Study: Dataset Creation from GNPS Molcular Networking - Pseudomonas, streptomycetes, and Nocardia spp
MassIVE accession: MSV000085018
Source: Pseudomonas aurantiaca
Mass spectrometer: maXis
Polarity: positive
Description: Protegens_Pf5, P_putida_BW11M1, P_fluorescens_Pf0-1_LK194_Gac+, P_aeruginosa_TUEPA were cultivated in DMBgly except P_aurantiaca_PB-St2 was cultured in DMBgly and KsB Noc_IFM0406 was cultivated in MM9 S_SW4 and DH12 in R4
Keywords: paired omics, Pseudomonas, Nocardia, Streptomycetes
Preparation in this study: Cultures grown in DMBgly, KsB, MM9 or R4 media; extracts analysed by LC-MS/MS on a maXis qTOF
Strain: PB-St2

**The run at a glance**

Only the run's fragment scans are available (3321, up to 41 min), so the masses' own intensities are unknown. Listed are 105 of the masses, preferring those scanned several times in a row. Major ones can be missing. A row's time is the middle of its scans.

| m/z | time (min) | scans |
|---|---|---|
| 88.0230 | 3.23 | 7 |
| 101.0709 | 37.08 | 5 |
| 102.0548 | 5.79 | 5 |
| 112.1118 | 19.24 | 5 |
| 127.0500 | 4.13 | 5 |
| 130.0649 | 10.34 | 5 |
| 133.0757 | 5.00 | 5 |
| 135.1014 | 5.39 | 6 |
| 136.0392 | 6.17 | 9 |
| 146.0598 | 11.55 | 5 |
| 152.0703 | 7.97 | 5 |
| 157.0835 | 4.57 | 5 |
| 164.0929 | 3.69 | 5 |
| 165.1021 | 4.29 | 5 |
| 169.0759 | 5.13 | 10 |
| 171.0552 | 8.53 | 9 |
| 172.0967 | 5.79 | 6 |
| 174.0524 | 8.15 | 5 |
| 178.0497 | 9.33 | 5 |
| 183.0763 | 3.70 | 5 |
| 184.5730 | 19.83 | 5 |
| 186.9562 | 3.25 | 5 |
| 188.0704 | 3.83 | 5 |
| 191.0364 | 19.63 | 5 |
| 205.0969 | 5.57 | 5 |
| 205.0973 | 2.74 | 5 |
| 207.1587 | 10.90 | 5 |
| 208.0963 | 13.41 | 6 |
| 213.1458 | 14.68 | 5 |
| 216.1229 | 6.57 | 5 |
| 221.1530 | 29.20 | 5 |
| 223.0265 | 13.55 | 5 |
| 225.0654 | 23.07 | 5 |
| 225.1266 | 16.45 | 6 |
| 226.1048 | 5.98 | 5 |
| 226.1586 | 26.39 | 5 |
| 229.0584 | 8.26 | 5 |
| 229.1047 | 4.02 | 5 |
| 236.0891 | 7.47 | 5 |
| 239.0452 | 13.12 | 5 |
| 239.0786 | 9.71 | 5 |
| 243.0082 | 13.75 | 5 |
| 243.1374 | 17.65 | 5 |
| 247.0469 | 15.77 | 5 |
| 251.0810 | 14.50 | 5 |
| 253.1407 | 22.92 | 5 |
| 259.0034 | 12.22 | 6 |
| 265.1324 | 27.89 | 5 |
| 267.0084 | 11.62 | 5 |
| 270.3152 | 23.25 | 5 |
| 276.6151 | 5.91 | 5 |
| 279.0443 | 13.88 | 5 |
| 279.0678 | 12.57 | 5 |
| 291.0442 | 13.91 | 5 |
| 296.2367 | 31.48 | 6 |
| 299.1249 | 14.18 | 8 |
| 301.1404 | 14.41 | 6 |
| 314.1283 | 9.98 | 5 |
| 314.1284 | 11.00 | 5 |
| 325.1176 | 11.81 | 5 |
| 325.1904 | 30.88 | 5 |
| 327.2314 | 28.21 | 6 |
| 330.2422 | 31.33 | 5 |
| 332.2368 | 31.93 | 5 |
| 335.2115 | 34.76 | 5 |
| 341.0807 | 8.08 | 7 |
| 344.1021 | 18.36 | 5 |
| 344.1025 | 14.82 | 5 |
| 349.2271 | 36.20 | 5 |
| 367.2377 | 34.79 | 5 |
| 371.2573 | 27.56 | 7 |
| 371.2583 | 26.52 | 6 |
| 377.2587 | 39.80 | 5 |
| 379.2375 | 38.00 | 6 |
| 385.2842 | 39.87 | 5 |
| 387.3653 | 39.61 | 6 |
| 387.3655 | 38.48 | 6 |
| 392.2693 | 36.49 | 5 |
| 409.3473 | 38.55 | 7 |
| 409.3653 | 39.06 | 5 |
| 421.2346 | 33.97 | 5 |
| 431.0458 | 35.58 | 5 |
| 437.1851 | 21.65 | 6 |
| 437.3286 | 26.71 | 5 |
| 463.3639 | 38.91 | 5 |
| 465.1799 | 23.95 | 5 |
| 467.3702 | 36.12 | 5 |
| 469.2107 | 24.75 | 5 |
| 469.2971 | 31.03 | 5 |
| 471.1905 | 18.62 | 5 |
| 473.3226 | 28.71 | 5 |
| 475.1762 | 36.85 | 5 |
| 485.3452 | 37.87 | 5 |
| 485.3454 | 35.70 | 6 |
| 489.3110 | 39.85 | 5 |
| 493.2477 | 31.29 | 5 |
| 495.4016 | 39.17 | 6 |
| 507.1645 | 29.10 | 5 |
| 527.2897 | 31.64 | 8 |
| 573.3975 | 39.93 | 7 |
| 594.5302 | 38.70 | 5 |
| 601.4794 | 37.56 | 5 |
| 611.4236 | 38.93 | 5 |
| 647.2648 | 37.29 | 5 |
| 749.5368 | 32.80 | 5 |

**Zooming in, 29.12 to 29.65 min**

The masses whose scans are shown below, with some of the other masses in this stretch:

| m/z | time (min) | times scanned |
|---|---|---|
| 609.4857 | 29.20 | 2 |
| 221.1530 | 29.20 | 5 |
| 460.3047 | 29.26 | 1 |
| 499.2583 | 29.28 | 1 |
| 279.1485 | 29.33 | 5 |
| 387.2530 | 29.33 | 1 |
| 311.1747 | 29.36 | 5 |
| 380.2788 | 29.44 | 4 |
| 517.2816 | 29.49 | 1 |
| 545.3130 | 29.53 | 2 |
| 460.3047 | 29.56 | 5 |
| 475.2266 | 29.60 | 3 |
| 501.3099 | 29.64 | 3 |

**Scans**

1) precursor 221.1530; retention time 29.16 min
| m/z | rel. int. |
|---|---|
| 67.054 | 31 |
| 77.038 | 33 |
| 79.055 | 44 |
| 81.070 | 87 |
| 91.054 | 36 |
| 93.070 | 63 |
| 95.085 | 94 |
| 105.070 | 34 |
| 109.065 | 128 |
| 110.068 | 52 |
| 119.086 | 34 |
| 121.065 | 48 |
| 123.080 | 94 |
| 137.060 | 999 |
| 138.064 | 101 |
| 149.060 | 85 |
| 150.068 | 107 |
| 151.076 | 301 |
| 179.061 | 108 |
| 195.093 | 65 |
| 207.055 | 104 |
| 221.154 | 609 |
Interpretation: Composition C14H21O2+; not identified further.
Annotated peaks:
  79.055: C6H7+
  81.070: C6H9+
  93.070: C7H9+
  95.085: C7H11+
  109.065: C7H9O+
  121.065: C8H9O+
  123.080: C8H11O+
  137.060: C8H9O2+
  149.060: C9H9O2+
  150.068: C9H10O2+•
  151.076: C9H11O2+
  221.154: precursor

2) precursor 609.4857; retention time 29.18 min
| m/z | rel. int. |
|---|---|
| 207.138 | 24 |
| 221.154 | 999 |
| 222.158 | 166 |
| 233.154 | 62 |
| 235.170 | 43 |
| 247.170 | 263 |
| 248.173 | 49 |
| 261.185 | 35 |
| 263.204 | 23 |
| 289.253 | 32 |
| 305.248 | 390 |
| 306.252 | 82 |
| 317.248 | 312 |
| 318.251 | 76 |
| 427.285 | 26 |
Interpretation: Candidate ion formulas, none certain: C32H69N2O6S+ 0.15. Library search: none.

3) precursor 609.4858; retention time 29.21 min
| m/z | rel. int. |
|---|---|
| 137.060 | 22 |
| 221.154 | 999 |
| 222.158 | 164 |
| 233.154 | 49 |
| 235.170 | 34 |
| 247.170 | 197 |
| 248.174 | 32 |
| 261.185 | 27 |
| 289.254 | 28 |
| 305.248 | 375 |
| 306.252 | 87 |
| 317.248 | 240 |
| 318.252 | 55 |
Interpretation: Candidate ion formulas, none certain: C32H69N2O6S+ 0.16. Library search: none.

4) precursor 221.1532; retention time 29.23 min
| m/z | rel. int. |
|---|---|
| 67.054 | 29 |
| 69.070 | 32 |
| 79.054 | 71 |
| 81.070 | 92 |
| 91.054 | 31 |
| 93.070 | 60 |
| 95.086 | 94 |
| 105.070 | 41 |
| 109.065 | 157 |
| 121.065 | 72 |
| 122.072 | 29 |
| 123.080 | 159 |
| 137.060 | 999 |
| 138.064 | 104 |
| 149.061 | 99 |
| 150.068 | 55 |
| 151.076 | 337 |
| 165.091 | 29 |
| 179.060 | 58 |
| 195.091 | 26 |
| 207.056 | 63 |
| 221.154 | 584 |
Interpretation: Composition C14H21O2+; not identified further.
Annotated peaks:
  79.054: C6H7+
  81.070: C6H9+
  93.070: C7H9+
  95.086: C7H11+
  105.070: C8H9+
  109.065: C7H9O+
  121.065: C8H9O+
  123.080: C8H11O+
  137.060: C8H9O2+
  149.061: C9H9O2+
  151.076: C9H11O2+
  221.154: precursor

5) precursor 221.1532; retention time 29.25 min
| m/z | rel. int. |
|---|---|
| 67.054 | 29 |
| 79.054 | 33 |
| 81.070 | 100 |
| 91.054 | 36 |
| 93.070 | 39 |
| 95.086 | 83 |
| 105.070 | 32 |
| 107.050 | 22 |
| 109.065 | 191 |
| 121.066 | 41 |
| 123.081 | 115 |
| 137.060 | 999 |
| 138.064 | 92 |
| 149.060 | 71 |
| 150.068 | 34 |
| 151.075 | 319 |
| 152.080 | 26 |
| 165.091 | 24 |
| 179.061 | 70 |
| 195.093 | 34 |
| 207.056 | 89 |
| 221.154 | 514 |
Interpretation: Composition C14H21O2+; not identified further.
Annotated peaks:
  81.070: C6H9+
  95.086: C7H11+
  109.065: C7H9O+
  121.066: C8H9O+
  123.081: C8H11O+
  137.060: C8H9O2+
  149.060: C9H9O2+
  151.075: C9H11O2+
  221.154: precursor

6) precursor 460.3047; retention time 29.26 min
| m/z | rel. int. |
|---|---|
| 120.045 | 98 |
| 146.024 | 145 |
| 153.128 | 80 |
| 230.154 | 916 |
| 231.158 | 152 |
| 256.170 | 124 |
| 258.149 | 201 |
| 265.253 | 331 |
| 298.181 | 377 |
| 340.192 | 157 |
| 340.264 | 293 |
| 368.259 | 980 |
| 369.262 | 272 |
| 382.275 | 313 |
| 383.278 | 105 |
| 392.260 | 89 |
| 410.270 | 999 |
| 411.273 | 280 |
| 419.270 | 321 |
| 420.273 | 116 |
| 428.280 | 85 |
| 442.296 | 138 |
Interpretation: Composition C27H42NO5+; not identified further.
Annotated peaks:
  120.045: C7H6NO+
  153.128: C10H17O+
  230.154: C15H20NO+
  256.170: C17H22NO+
  258.149: C16H20NO2+
  265.253: C18H33O+
  298.181: C19H24NO2+
  340.264: C23H34NO+
  368.259: C24H34NO2+
  382.275: C25H36NO2+
  392.260: C26H34NO2+
  410.270: C26H36NO3+
  428.280: C26H38NO4+
  442.296: C27H40NO4+

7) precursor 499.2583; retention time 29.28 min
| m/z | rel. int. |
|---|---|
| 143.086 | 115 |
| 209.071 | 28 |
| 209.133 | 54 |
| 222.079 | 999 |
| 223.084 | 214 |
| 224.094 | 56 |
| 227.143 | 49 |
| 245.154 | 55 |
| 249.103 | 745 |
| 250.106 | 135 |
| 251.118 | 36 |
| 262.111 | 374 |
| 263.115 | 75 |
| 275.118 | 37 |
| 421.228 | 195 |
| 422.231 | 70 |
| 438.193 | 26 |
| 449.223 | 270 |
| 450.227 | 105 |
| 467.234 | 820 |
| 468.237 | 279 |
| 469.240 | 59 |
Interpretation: Mass differences fit CH4O to 467.234. Low-mass fragments fit 143.086 C11H11+. Formula: undetermined. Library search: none.

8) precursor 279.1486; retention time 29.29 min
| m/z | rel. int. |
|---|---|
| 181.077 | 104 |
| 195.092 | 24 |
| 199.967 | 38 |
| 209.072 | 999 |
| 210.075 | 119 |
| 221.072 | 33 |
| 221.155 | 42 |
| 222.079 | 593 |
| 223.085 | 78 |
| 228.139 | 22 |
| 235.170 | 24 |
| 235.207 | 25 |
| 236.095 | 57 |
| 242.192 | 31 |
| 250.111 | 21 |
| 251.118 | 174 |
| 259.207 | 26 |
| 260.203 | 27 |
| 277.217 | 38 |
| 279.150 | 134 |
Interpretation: C18H19N2O+; most likely C18H18N2O as [M+H]+. No structure assigned.
Annotated peaks:
  181.077: C12H9N2+
  209.072: C13H9N2O+
  222.079: C14H10N2O+•
  251.118: C16H15N2O+
  279.150: precursor

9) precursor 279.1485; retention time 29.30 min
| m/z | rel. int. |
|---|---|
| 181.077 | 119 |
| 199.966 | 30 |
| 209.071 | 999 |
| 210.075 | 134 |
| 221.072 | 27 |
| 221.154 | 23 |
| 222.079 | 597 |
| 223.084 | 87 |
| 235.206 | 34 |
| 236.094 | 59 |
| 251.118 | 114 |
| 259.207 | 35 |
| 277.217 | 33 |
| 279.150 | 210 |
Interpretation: C18H19N2O+; most likely C18H18N2O as [M+H]+. No structure assigned.
Annotated peaks:
  181.077: C12H9N2+
  209.071: C13H9N2O+
  222.079: C14H10N2O+•
  251.118: C16H15N2O+
  279.150: precursor

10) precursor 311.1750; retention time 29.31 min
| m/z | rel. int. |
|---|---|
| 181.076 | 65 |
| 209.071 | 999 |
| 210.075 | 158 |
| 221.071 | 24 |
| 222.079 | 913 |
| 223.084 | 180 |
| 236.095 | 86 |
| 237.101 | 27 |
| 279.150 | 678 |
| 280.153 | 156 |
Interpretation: Composition C19H23N2O2+; not identified further.
Annotated peaks:
  181.076: C12H9N2+
  209.071: C13H9N2O+
  222.079: C14H10N2O+•
  279.150: C18H19N2O+

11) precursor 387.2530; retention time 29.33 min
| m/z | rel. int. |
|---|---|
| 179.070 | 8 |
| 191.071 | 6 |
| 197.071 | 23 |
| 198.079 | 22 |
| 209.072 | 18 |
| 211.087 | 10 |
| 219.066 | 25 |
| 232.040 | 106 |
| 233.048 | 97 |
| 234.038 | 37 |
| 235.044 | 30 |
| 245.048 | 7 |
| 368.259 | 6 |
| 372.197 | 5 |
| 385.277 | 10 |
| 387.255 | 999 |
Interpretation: Ion formula probably C19H40NaO4S+. This ion alone may not settle the call.

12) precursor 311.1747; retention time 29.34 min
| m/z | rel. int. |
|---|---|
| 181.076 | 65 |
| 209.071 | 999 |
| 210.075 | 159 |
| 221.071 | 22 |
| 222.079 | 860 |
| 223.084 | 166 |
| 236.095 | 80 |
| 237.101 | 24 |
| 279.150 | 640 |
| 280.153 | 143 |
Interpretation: C19H23N2O2+; most likely C19H22N2O2 as [M+H]+. No structure assigned.
Annotated peaks:
  181.076: C12H9N2+
  209.071: C13H9N2O+
  222.079: C14H10N2O+•
  279.150: C18H19N2O+

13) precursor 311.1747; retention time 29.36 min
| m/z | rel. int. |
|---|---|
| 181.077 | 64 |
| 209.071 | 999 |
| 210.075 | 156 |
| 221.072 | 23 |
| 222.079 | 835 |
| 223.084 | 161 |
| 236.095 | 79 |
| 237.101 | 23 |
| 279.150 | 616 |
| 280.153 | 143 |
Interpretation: C19H23N2O2+; most likely C19H22N2O2 as [M+H]+. No structure assigned.
Annotated peaks:
  181.077: C12H9N2+
  209.071: C13H9N2O+
  222.079: C14H10N2O+•
  279.150: C18H19N2O+

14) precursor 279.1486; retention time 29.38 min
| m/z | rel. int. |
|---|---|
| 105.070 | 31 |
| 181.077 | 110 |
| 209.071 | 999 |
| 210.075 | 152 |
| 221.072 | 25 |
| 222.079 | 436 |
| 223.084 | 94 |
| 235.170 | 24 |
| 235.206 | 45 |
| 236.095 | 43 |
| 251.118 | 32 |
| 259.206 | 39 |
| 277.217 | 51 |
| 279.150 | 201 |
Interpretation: Ion formula probably C18H19N2O+.
Annotated peaks:
  181.077: C12H9N2+
  209.071: C13H9N2O+
  222.079: C14H10N2O+•
  279.150: precursor

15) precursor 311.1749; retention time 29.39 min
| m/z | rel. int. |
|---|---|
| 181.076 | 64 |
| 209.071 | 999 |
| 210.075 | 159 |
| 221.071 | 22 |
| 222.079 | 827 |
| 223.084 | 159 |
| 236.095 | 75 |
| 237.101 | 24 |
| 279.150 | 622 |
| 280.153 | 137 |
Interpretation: C19H23N2O2+; most likely C19H22N2O2 as [M+H]+. No structure assigned.
Annotated peaks:
  181.076: C12H9N2+
  209.071: C13H9N2O+
  222.079: C14H10N2O+•
  279.150: C18H19N2O+

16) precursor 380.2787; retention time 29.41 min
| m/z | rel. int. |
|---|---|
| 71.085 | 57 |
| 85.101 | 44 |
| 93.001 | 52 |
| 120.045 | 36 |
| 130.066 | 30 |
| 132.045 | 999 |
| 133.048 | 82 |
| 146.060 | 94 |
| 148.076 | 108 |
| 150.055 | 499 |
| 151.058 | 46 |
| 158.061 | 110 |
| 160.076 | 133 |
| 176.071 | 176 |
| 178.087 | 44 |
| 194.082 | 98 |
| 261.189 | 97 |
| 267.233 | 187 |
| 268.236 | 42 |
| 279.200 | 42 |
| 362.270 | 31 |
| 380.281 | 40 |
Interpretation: C22H38NO4+; most likely C22H37NO4 as [M+H]+. No structure assigned. Class: Benzene and substituted derivatives.
Ranked candidates for C22H37NO4 [M+H]+:
  CCCCCCCCCCCCOCC(O)CNc1ccccc1C(=O)O (in silico) (11%)
  not listed (89%)
Annotated peaks:
  71.085: C5H11+
  85.101: C6H13+
  132.045: C8H6NO+
  146.060: C9H8NO+
  148.076: C9H10NO+
  150.055: C8H8NO2+
  158.061: C10H8NO+
  160.076: C10H10NO+
  176.071: C10H10NO2+
  178.087: C10H12NO2+
  194.082: C10H12NO3+
  267.233: C17H31O2+
  380.281: precursor

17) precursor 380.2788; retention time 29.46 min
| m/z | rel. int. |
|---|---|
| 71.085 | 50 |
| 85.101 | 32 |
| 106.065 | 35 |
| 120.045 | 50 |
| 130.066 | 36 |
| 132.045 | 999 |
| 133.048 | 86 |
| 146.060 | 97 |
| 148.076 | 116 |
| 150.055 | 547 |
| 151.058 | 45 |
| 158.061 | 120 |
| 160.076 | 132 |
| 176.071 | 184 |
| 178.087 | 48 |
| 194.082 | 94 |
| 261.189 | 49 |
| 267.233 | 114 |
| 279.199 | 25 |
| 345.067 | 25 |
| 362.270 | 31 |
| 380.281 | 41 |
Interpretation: C22H38NO4+; most likely C22H37NO4 as [M+H]+. No structure assigned. Class: Benzene and substituted derivatives.
Ranked candidates for C22H37NO4 [M+H]+:
  CCCCCCCCCCCCOCC(O)CNc1ccccc1C(=O)O (in silico) (11%)
  not listed (89%)
Annotated peaks:
  71.085: C5H11+
  120.045: C7H6NO+
  132.045: C8H6NO+
  146.060: C9H8NO+
  148.076: C9H10NO+
  150.055: C8H8NO2+
  158.061: C10H8NO+
  160.076: C10H10NO+
  176.071: C10H10NO2+
  178.087: C10H12NO2+
  194.082: C10H12NO3+
  267.233: C17H31O2+
  380.281: precursor

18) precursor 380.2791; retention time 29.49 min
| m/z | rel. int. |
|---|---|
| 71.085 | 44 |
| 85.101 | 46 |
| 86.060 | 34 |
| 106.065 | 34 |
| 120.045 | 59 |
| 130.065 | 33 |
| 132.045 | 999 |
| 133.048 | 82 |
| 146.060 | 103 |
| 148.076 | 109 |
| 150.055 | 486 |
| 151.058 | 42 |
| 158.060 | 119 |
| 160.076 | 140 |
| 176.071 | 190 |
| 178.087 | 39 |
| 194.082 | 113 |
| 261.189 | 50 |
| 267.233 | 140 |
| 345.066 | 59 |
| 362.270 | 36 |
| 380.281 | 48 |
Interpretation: C22H38NO4+; most likely C22H37NO4 as [M+H]+. No structure assigned. Class: Benzene and substituted derivatives.
Ranked candidates for C22H37NO4 [M+H]+:
  CCCCCCCCCCCCOCC(O)CNc1ccccc1C(=O)O (in silico) (11%)
  not listed (89%)
Annotated peaks:
  71.085: C5H11+
  85.101: C6H13+
  120.045: C7H6NO+
  132.045: C8H6NO+
  146.060: C9H8NO+
  148.076: C9H10NO+
  150.055: C8H8NO2+
  158.060: C10H8NO+
  160.076: C10H10NO+
  176.071: C10H10NO2+
  194.082: C10H12NO3+
  267.233: C17H31O2+
  380.281: precursor

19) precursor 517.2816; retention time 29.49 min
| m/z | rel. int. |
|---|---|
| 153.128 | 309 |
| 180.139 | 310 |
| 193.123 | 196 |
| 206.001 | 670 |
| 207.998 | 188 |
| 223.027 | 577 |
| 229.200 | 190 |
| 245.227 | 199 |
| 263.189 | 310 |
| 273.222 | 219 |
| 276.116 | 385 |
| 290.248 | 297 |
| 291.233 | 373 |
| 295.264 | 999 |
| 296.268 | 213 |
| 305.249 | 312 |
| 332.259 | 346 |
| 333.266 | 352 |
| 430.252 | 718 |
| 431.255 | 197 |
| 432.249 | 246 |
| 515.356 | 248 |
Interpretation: Low-mass fragments fit 153.128 C10H17O+. Formula: undetermined. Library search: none.

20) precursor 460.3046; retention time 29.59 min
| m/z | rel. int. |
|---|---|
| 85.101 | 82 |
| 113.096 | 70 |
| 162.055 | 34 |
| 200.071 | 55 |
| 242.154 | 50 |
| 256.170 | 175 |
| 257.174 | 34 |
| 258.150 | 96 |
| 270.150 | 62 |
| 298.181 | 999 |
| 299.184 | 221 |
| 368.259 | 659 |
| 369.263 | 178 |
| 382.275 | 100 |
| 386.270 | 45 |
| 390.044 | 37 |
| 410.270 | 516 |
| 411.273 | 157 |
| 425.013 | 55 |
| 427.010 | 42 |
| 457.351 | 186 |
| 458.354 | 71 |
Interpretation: C27H42NO5+; most likely C27H41NO5 as [M+H]+. No structure assigned.
Annotated peaks:
  85.101: C6H13+
  113.096: C7H13O+
  200.071: C12H10NO2+
  242.154: C16H20NO+
  256.170: C17H22NO+
  258.150: C16H20NO2+
  270.150: C17H20NO2+
  298.181: C19H24NO2+
  368.259: C24H34NO2+
  382.275: C25H36NO2+
  386.270: C24H36NO3+
  410.270: C26H36NO3+

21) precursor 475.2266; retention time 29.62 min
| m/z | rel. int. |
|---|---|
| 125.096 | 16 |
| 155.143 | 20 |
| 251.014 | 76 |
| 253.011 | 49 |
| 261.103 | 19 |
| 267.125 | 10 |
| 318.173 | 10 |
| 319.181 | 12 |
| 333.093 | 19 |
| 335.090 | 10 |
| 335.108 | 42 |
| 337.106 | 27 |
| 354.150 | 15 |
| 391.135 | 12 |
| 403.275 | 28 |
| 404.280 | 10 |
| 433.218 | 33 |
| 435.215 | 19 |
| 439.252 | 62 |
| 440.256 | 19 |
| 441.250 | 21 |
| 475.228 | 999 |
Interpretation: Mass differences fit HCl to 439.252, C2H2O to 433.218. Formula: undetermined. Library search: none.

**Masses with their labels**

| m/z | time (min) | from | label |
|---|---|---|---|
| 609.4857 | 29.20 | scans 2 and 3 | unknown |
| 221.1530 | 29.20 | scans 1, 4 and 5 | C14H21O2+ |
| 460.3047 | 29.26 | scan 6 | C27H42NO5+ |
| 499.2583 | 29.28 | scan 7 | unknown |
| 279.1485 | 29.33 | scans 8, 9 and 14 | probably C18H18N2O [M+H]+ |
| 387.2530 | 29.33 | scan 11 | tentatively C19H40NaO4S+ |
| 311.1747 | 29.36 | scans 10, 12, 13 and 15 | probably C19H22N2O2 [M+H]+ |
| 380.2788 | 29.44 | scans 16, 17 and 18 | probably C22H37NO4 [M+H]+ |
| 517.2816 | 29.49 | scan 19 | unknown |
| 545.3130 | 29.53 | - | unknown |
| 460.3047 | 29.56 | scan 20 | probably C27H41NO5 [M+H]+ |
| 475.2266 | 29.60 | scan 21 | unknown |
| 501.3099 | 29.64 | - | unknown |